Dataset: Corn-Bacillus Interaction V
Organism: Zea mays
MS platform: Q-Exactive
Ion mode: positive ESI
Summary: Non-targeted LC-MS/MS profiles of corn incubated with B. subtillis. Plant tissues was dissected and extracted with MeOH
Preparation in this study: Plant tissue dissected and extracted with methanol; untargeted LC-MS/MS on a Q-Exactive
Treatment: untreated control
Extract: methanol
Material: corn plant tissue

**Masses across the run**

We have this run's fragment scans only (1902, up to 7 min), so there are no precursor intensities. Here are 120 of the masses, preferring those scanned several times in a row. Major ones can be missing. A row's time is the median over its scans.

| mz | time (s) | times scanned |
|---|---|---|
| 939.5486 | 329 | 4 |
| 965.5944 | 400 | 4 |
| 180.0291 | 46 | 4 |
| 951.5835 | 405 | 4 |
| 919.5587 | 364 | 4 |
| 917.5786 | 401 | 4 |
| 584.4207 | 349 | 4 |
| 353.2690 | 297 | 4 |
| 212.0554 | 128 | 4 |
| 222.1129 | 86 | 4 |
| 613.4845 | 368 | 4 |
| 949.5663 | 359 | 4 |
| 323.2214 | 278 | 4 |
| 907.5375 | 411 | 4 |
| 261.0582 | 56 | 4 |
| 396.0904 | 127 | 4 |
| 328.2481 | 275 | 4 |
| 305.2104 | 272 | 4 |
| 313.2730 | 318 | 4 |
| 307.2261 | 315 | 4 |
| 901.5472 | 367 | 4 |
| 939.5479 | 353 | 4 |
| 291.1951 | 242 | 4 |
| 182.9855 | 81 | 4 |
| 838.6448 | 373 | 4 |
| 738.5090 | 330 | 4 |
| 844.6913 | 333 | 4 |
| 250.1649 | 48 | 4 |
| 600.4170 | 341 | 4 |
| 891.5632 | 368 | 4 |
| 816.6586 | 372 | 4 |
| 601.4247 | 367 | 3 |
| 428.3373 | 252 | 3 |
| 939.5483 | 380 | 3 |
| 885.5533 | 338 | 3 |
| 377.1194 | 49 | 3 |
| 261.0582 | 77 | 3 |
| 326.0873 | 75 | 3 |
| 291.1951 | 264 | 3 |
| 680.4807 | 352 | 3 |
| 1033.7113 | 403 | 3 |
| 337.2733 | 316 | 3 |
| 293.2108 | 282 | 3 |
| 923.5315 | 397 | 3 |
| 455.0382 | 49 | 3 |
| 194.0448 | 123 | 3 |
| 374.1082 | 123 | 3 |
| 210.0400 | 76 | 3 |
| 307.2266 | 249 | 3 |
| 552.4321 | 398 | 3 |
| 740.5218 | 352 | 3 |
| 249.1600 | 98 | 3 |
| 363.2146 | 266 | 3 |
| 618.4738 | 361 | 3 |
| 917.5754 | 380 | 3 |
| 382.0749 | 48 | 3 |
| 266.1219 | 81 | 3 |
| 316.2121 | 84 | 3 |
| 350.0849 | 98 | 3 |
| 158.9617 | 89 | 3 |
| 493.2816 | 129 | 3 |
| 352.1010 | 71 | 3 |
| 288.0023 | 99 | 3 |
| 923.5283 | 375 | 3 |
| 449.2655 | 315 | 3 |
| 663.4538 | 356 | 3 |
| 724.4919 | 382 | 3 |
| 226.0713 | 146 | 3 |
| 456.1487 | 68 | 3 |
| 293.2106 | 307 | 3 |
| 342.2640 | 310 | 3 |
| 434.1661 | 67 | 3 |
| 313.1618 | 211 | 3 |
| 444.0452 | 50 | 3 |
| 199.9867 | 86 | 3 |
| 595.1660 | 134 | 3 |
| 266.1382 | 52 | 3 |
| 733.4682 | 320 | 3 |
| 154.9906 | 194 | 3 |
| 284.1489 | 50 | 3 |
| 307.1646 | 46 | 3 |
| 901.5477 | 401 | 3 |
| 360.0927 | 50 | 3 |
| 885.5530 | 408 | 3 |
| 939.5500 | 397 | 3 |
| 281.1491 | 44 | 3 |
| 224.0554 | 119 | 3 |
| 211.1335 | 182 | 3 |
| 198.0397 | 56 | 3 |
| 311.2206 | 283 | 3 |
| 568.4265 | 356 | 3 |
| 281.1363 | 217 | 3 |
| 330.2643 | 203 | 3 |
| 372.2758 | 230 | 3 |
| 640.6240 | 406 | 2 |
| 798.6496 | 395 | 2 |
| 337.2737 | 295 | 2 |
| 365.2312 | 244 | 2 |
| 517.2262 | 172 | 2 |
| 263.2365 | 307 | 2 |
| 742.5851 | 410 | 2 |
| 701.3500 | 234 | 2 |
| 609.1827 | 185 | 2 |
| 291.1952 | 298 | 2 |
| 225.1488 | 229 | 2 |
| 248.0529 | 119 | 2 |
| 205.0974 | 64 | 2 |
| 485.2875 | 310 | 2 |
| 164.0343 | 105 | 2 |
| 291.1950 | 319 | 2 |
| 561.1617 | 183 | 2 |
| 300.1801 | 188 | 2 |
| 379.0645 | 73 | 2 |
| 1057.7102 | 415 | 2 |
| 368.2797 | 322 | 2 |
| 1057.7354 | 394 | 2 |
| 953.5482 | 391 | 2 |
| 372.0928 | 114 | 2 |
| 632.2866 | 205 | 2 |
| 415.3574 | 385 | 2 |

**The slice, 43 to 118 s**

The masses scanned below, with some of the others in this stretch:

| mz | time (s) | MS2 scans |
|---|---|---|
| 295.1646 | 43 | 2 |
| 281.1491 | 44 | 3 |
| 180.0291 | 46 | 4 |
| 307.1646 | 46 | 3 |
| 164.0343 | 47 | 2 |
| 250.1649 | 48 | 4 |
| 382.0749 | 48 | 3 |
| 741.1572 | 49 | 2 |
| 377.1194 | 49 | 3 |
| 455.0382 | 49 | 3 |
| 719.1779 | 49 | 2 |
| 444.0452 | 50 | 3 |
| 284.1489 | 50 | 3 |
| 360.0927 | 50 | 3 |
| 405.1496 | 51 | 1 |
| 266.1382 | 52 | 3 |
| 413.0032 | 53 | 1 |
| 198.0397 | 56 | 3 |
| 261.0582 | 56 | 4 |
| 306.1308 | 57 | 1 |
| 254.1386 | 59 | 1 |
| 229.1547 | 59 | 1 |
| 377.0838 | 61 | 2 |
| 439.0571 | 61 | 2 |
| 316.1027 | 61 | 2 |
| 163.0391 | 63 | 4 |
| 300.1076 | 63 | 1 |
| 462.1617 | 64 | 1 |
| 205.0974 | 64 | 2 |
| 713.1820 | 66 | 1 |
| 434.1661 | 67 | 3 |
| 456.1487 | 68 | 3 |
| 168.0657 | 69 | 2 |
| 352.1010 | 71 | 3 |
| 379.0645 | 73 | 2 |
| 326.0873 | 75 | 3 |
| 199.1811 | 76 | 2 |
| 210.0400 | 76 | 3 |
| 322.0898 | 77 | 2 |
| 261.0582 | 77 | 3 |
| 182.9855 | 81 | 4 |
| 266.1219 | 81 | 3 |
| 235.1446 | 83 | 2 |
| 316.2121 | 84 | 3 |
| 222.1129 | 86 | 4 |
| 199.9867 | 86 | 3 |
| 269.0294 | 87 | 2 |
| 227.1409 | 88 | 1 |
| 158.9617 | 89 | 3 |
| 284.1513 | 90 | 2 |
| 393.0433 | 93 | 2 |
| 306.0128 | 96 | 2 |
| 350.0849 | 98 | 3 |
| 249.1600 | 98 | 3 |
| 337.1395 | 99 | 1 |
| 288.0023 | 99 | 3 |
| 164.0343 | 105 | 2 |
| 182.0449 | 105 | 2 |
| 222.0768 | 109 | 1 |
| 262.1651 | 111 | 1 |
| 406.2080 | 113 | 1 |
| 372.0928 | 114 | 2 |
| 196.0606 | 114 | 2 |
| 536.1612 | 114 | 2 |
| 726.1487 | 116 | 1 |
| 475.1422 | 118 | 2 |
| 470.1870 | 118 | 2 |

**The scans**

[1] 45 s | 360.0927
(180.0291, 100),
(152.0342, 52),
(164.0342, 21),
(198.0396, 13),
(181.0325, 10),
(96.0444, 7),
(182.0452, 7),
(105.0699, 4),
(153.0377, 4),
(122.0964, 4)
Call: Tentatively TRIBOA-glucoside, O=C1C(OC2OC(CO)C(O)C(O)C2O)Oc2cc(O)ccc2N1O or a related isomer (C14H17NO10, [M+H]+). Estimated probability 0.54.
Fragment ions:
- 96.0444 C5H6NO+
- 105.0699 C8H9+
- 122.0964 C8H12N+
- 152.0342 C7H6NO3+
- 164.0342 C8H6NO3+
- 180.0291 C8H6NO4+
- 182.0452 C8H8NO4+
- 198.0396 C8H8NO5+

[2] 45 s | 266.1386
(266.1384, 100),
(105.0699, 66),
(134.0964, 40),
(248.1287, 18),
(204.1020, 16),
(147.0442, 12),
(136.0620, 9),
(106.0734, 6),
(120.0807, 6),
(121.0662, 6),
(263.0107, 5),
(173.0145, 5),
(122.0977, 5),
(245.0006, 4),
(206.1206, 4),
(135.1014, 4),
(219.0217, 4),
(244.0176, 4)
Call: The ion is C14H20NO4+. This scan alone may not settle the call. Estimated probability 0.91.
Fragment ions:
- 105.0699 C8H9+
- 120.0807 C8H10N+
- 134.0964 C9H12N+
- 147.0442 C9H7O2+
- 204.1020 C12H14NO2+ loss of C2H6O2
- 248.1287 C14H18NO3+ loss of H2O
- 266.1384 C14H20NO4+ precursor

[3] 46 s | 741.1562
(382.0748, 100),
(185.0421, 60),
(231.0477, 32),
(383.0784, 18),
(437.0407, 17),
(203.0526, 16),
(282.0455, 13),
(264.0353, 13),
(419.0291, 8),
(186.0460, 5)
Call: Comes out with scan 1, and the two masses fit one molecule, C14H17NO10, as [M+H]+ there and [2M+Na]+ here. The ion is then C28H34N2NaO20+.
Fragment ions:
- 185.0421 C6H10NaO5+
- 203.0526 C6H12NaO6+
- 231.0477 C7H12NaO7+
- 264.0353 C8H10NO9+
- 282.0455 C8H12NO10+

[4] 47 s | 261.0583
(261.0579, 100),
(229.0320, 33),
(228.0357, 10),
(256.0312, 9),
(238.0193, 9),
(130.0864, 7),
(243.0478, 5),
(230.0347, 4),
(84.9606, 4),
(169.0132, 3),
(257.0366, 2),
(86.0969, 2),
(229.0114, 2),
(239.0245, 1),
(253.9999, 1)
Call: C8H14NaO8+; most likely C8H14O8 as [M+Na]+. No structure assigned.

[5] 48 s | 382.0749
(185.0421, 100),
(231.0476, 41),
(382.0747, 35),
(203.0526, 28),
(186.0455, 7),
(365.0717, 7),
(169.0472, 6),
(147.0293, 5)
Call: Comes out with scan 1, and together they fit one molecule, C14H17NO10, as [M+H]+ there and [M+Na]+ here. So this ion is probably C14H17NNaO10+.
Fragment ions:
- 147.0293 C5H7O5+
- 169.0472 C6H10NaO4+
- 185.0421 C6H10NaO5+
- 203.0526 C6H12NaO6+
- 231.0476 C7H12NaO7+
- 382.0747 C14H17NNaO10+ precursor

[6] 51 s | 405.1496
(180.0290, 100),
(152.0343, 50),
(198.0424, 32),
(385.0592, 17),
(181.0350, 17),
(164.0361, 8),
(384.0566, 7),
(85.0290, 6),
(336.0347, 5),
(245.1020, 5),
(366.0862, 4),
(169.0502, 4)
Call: Small ions: 85.0290 C4H5O2+. Formula candidates: C16H25N2O10+ 0.21.

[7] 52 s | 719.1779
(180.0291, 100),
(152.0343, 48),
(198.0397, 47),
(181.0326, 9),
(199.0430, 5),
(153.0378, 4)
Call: Appears at about the same time as scan 1, and the two masses fit one molecule, C14H17NO10, as [M+H]+ there and [2M+H]+ here. That would make the ion C28H35N2O20+.
Fragment ions:
- 152.0343 C7H6NO3+
- 180.0291 C8H6NO4+
- 198.0397 C8H8NO5+

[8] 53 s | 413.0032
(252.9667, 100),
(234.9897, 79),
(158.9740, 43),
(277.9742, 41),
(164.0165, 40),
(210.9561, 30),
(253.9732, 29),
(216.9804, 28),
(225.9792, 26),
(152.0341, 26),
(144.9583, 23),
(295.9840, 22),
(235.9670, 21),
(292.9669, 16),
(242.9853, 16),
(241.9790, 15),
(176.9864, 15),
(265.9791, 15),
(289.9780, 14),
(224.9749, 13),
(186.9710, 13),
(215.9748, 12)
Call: Likely inorganic or metal-containing ion. Estimated probability 0.80.

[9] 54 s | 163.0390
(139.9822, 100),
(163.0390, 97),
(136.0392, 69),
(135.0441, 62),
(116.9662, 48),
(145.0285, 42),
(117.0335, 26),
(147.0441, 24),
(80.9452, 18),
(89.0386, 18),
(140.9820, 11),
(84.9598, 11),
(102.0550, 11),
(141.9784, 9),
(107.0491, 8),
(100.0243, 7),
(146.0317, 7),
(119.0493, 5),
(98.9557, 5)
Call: Ion formula probably C9H7O3+.

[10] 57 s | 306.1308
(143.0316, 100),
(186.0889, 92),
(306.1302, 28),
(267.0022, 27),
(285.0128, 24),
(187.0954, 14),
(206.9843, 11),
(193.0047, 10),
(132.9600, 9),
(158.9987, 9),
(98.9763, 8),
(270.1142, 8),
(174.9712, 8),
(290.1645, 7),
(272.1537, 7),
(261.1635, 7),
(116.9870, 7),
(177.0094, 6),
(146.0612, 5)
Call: C14H21NNaO5+; most likely C14H21NO5 as [M+Na]+. No structure assigned. Estimated probability 0.97.
Chance of each structure for C14H21NO5 [M+Na]+:
- 3,4,5,6-tetrahydroxy-2-(2-phenylethylamino)hexanal, O=CC(NCCc1ccccc1)C(O)C(O)C(O)CO (18%)
- none of these (82%)
Fragment ions:
- 143.0316 C4H8NaO4+
- 186.0889 C10H13NNaO+
- 306.1302 C14H21NNaO5+ precursor

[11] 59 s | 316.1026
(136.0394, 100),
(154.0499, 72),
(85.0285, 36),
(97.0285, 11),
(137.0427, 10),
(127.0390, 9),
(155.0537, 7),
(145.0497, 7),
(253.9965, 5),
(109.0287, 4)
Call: C13H18NO8+; most likely C13H17NO8 as [M+H]+. No structure assigned. Estimated probability 0.99.
Fragment ions:
- 85.0285 C4H5O2+
- 97.0285 C5H5O2+
- 109.0287 C6H5O2+
- 127.0390 C6H7O3+
- 136.0394 C7H6NO2+
- 145.0497 C6H9O4+
- 154.0499 C7H8NO3+

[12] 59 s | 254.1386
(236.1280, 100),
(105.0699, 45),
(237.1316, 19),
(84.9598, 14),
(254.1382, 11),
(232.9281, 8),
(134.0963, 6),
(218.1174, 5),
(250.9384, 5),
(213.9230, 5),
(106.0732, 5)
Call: C13H20NO4+; most likely C13H19NO4 as [M+H]+. No structure assigned. Estimated probability 0.91.
Fragment ions:
- 105.0699 C8H9+
- 134.0963 C9H12N+
- 218.1174 C13H16NO2+ loss of 2 H2O
- 236.1280 C13H18NO3+ loss of H2O
- 254.1382 C13H20NO4+ precursor

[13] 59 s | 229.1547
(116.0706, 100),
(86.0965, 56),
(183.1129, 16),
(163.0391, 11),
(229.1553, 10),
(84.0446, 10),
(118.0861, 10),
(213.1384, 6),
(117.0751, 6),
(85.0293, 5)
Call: C11H21N2O3+; most likely C11H20N2O3 as [M+H]+. No structure assigned. Estimated probability 0.94. Class: Carboxylic acids and derivatives.
Chance of each structure for C11H20N2O3 [M+H]+:
- Leucylproline, CC(C)CC(N)C(=O)N1CCCC1C(=O)O (7%)
- H-Ile-Pro-OH, CCC(C)C(N)C(=O)N1CCCC1C(=O)O (4%)
- none of these (89%)
Fragment ions:
- 84.0446 C4H6NO+
- 85.0293 C4H5O2+
- 86.0965 C5H12N+
- 116.0706 C5H10NO2+
- 118.0861 C5H12NO2+
- 183.1129 C9H15N2O2+ loss of C2H6O
- 229.1553 C11H21N2O3+ precursor

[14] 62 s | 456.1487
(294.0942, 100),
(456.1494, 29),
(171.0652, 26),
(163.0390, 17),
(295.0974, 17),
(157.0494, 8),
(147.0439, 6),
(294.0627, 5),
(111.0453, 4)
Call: C18H27NNaO11+; most likely C18H27NO11 as [M+Na]+. No structure assigned. This ion alone may not settle the call. Estimated probability 0.93.
Fragment ions:
- 147.0439 C9H7O2+
- 157.0494 C7H9O4+
- 163.0390 C9H7O3+
- 171.0652 C8H11O4+
- 294.0942 C12H17NNaO6+
- 456.1494 C18H27NNaO11+ precursor

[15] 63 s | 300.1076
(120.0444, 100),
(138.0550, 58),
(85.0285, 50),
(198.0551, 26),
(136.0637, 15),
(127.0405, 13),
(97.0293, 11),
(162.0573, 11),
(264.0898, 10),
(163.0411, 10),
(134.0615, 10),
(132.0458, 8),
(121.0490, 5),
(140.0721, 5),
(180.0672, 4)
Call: C13H18NO7+; most likely C13H17NO7 as [M+H]+. No structure assigned. Estimated probability 0.97.
Chance of each structure for C13H17NO7 [M+H]+:
- O=C(O)c1ccccc1NC1OC(CO)C(O)C(O)C1O (36%)
- anthraniloyl-O-glucose, Nc1ccccc1C(=O)OC1OC(CO)C(O)C(O)C1O (5%)
- none of these (59%)
Fragment ions:
- 85.0285 C4H5O2+
- 97.0293 C5H5O2+
- 120.0444 C7H6NO+
- 138.0550 C7H8NO2+
- 198.0551 C12H8NO2+

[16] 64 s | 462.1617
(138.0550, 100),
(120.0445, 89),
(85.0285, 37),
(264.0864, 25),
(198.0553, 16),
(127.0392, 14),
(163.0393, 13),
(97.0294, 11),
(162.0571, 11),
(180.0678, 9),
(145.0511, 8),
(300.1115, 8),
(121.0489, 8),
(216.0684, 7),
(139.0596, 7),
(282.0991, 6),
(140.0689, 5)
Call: C19H28NO12+; most likely C19H27NO12 as [M+H]+. No structure assigned. Estimated probability 0.99.
Fragment ions:
- 85.0285 C4H5O2+
- 97.0294 C5H5O2+
- 120.0445 C7H6NO+
- 127.0392 C6H7O3+
- 138.0550 C7H8NO2+
- 163.0393 C9H7O3+
- 198.0553 C12H8NO2+
- 264.0864 C13H14NO5+

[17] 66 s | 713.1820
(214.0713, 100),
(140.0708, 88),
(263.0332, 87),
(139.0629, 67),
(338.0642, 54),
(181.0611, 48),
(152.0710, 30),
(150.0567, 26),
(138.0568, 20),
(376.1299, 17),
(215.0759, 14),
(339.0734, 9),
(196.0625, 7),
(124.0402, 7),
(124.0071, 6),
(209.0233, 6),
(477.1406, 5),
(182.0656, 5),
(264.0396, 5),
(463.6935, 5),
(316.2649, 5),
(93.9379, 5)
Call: Small ions: 152.0710 C8H10NO2+, 140.0708 C7H10NO2+, 124.0402 C6H6NO2+.

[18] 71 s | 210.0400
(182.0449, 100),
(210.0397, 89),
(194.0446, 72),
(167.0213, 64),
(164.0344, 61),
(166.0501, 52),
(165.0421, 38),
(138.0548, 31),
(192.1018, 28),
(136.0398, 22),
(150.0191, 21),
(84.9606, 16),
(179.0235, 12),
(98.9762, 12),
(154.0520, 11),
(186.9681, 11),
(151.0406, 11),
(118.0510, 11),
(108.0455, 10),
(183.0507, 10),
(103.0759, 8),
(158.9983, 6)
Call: Ion formula probably C9H8NO5+. Estimated probability 0.76.
Fragment ions:
- 136.0398 C7H6NO2+ loss of C2H2O3
- 138.0548 C7H8NO2+ loss of C2O3
- 150.0191 C7H4NO3+ loss of C2H4O2
- 164.0344 C8H6NO3+ loss of CH2O2
- 165.0421 C8H7NO3+•
- 166.0501 C8H8NO3+ loss of CO2
- 167.0213 C7H5NO4+•
- 182.0449 C8H8NO4+ loss of CO
- 210.0397 C9H8NO5+ precursor

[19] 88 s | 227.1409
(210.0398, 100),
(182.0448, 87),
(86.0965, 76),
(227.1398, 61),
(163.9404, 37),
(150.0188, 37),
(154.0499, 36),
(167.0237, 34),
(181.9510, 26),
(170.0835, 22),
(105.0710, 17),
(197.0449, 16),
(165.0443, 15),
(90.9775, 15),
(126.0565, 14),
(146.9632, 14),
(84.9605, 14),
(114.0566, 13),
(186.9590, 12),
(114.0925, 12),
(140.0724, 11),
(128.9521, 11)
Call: C11H19N2O3+; most likely C11H18N2O3 as [M+H]+. No structure assigned. Much of the strong signal is not assigned to this ion.

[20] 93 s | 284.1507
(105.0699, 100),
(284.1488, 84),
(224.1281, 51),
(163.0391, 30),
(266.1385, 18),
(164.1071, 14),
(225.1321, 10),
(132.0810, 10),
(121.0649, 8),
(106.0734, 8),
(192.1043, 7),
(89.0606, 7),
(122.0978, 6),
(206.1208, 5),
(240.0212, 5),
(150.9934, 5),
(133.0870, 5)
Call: Ion formula probably C14H22NO5+. Estimated probability 0.75.
Fragment ions:
- 89.0606 C4H9O2+
- 105.0699 C8H9+
- 121.0649 C8H9O+
- 132.0810 C9H10N+
- 164.1071 C10H14NO+
- 224.1281 C12H18NO3+ loss of C2H4O2
- 266.1385 C14H20NO4+ loss of H2O
- 284.1488 C14H22NO5+ precursor

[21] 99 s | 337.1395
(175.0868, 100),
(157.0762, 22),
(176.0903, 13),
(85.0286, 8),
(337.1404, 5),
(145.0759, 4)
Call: C16H21N2O6+; most likely C16H20N2O6 as [M+H]+. No structure assigned. Estimated probability 0.97.
Fragment ions:
- 85.0286 C4H5O2+
- 145.0759 C9H9N2+
- 157.0762 C10H9N2+
- 175.0868 C10H11N2O+
- 337.1404 C16H21N2O6+ precursor

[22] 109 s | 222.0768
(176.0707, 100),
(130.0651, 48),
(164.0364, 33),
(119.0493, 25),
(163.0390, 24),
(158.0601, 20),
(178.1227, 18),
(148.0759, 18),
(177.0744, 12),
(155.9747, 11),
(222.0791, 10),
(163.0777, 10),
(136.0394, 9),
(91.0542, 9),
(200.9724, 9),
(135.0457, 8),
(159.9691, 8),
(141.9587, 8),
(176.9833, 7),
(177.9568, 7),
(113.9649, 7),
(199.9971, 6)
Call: C11H12NO4+; most likely C11H11NO4 as [M+H]+. No structure assigned. Estimated probability 0.97.
Fragment ions:
- 91.0542 C7H7+
- 119.0493 C8H7O+
- 130.0651 C9H8N+ loss of C2H4O4
- 136.0394 C7H6NO2+ loss of C4H6O2
- 148.0759 C9H10NO+ loss of C2H2O3
- 158.0601 C10H8NO+ loss of CH2O2 + H2O
- 163.0390 C9H7O3+ loss of C2H5NO
- 176.0707 C10H10NO2+ loss of CH2O2

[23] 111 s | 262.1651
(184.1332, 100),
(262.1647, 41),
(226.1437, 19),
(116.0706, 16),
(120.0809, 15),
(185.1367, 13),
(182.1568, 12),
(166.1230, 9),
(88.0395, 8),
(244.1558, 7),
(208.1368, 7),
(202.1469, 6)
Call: C12H24NO5+; most likely C12H23NO5 as [M+H]+. No structure assigned. Estimated probability 0.98.
Fragment ions:
- 88.0395 C3H6NO2+
- 116.0706 C5H10NO2+
- 120.0809 C8H10N+
- 166.1230 C10H16NO+
- 184.1332 C10H18NO2+ loss of C2H6O3
- 226.1437 C12H20NO3+ loss of 2 H2O
- 244.1558 C12H22NO4+ loss of H2O
- 262.1647 C12H24NO5+ precursor

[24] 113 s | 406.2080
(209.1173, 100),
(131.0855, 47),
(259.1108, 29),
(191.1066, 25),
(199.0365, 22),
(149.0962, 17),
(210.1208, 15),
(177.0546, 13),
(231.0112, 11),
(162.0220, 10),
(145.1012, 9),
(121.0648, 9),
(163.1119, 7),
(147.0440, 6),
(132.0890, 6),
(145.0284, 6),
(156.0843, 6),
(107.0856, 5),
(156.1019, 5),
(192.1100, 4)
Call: C18H32NO9+; most likely C18H28O9 as [M+NH4]+. No structure assigned. Estimated probability 0.93. Class: Fatty Acyls.
Chance of each structure for C18H28O9 [M+NH4]+:
- CC=CC(CC1C(=O)CCC1CC(=O)O)OC1OC(CO)C(O)C(O)C1O (14%)
- beta-Glucopyranosyl-11-hydroxyjasmonic acid, CC(C=CCC1C(=O)CCC1CC(=O)O)OC1OC(CO)C(O)C(O)C1O (14%)
- O=C(O)CC1CCC(=O)C1CCC=CCOC1OC(CO)C(O)C(O)C1O (9%)
- O=C(O)CC1CCC(=O)C1CC=CCCOC1C(CO)OC(O)C(O)C1O (5%)
- none of these (58%)
Fragment ions:
- 107.0856 C8H11+
- 121.0648 C8H9O+
- 131.0855 C10H11+
- 145.0284 C9H5O2+
- 145.1012 C11H13+
- 147.0440 C9H7O2+
- 149.0962 C10H13O+
- 156.1019 C8H14NO2+
- 163.1119 C11H15O+
- 177.0546 C10H9O3+
- 191.1066 C12H15O2+
- 209.1173 C12H17O3+

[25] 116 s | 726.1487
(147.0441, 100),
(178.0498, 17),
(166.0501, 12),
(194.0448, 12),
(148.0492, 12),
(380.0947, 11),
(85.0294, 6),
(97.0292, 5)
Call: Ion formula probably C30H32NO20+. This ion alone may not settle the call. Estimated probability 0.79.
Fragment ions:
- 85.0294 C4H5O2+
- 97.0292 C5H5O2+
- 147.0441 C9H7O2+
- 166.0501 C8H8NO3+
- 178.0498 C9H8NO3+
- 194.0448 C9H8NO4+
- 380.0947 C14H20O12+•

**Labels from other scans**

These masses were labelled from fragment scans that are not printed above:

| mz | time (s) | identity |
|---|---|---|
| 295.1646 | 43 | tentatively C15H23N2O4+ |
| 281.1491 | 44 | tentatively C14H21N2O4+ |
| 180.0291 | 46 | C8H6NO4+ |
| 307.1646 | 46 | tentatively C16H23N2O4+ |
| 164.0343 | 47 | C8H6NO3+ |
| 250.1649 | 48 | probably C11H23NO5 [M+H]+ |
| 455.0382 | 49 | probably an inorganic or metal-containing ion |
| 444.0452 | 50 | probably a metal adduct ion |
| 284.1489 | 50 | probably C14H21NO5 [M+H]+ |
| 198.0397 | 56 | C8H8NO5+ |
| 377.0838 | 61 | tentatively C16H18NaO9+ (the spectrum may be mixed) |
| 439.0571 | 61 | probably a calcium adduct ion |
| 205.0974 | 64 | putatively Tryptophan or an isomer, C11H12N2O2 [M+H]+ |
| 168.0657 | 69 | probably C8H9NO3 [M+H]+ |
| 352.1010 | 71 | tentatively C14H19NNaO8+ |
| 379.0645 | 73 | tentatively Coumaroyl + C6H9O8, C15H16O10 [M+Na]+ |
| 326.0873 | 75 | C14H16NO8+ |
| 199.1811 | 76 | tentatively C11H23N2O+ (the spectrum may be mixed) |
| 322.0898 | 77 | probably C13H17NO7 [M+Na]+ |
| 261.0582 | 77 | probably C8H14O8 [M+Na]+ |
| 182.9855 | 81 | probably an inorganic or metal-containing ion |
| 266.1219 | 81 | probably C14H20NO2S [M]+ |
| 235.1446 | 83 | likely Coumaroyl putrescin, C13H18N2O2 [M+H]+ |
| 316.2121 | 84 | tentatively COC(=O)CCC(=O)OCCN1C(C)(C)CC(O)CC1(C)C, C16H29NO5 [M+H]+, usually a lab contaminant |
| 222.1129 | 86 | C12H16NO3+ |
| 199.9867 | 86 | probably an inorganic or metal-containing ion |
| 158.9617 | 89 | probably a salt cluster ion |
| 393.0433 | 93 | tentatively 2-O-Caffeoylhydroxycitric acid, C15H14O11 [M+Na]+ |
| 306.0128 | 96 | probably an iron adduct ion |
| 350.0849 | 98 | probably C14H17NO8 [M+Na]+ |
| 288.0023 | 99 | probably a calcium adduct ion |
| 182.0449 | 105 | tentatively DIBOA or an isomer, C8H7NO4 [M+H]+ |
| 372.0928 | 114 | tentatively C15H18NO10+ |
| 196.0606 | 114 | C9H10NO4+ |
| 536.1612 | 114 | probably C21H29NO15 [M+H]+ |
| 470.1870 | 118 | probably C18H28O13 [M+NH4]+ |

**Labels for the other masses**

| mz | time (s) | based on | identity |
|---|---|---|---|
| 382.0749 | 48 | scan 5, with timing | probably [M+Na]+ of the molecule that gives 360.0927 (tentatively TRIBOA-glucoside or an isomer) |
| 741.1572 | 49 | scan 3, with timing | probably [2M+Na]+ of the molecule that gives 360.0927 (tentatively TRIBOA-glucoside or an isomer) |
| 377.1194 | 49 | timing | probably [M+NH4]+ of the molecule that gives 360.0927 (tentatively TRIBOA-glucoside or an isomer) |
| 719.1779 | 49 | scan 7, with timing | probably [2M+H]+ of the molecule that gives 360.0927 (tentatively TRIBOA-glucoside or an isomer) |
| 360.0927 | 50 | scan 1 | tentatively TRIBOA-glucoside or an isomer, C14H17NO10 [M+H]+ |
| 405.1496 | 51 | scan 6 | unknown |
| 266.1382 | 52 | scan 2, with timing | probably [M+H-H2O]+ of the molecule that gives 284.1489 (C14H21NO5) |
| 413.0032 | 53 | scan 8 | probably an inorganic or metal-containing ion |
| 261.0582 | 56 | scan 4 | probably C8H14O8 [M+Na]+ |
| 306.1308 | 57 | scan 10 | probably C14H21NO5 [M+Na]+ |
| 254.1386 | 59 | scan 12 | probably C13H19NO4 [M+H]+ |
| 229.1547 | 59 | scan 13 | probably C11H20N2O3 [M+H]+ |
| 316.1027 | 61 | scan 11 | probably C13H17NO8 [M+H]+ |
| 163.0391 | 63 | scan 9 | tentatively C9H7O3+ |
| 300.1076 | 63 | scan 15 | probably C13H17NO7 [M+H]+ |
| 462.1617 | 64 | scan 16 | probably C19H27NO12 [M+H]+ |
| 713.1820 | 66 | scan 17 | unknown |
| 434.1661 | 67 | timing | probably [M+H]+ of the molecule that gives 456.1487 (C18H27NO11) |
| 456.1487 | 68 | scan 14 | probably C18H27NO11 [M+Na]+ |
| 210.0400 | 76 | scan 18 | tentatively C9H8NO5+ |
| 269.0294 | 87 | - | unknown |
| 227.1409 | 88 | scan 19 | probably C11H18N2O3 [M+H]+ (the spectrum may be mixed) |
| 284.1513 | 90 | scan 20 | tentatively C14H22NO5+ |
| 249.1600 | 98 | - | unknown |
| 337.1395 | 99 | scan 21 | probably C16H20N2O6 [M+H]+ |
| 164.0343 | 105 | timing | probably [M+H-H2O]+ of the molecule that gives 182.0449 (tentatively DIBOA or an isomer) |
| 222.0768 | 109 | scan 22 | probably C11H11NO4 [M+H]+ |
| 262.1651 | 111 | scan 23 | probably C12H23NO5 [M+H]+ |
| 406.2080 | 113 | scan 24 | probably C18H28O9 [M+NH4]+ |
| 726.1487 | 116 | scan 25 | tentatively C30H32NO20+ |
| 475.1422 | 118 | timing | probably [M+Na]+ of the molecule that gives 470.1870 (C18H28O13) |

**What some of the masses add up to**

- At 50 s, 2 masses probably come from one molecule, C14H21NO5: 284.1489 [M+H]+ and 266.1382 [M+H-H2O]+.
- At 50 s, 5 masses probably come from one molecule, tentatively TRIBOA-glucoside or an isomer (C14H17NO10): 360.0927 [M+H]+, 382.0749 [M+Na]+, 377.1194 [M+NH4]+, 719.1779 [2M+H]+ and 741.1572 [2M+Na]+.
- At 68 s, 2 masses probably come from one molecule, C18H27NO11: 456.1487 [M+Na]+ and 434.1661 [M+H]+.
- At 105 s, 2 masses probably come from one molecule, tentatively DIBOA or an isomer (C8H7NO4): 182.0449 [M+H]+ and 164.0343 [M+H-H2O]+.
- At 118 s, 2 masses probably come from one molecule, C18H28O13: 470.1870 [M+NH4]+ and 475.1422 [M+Na]+.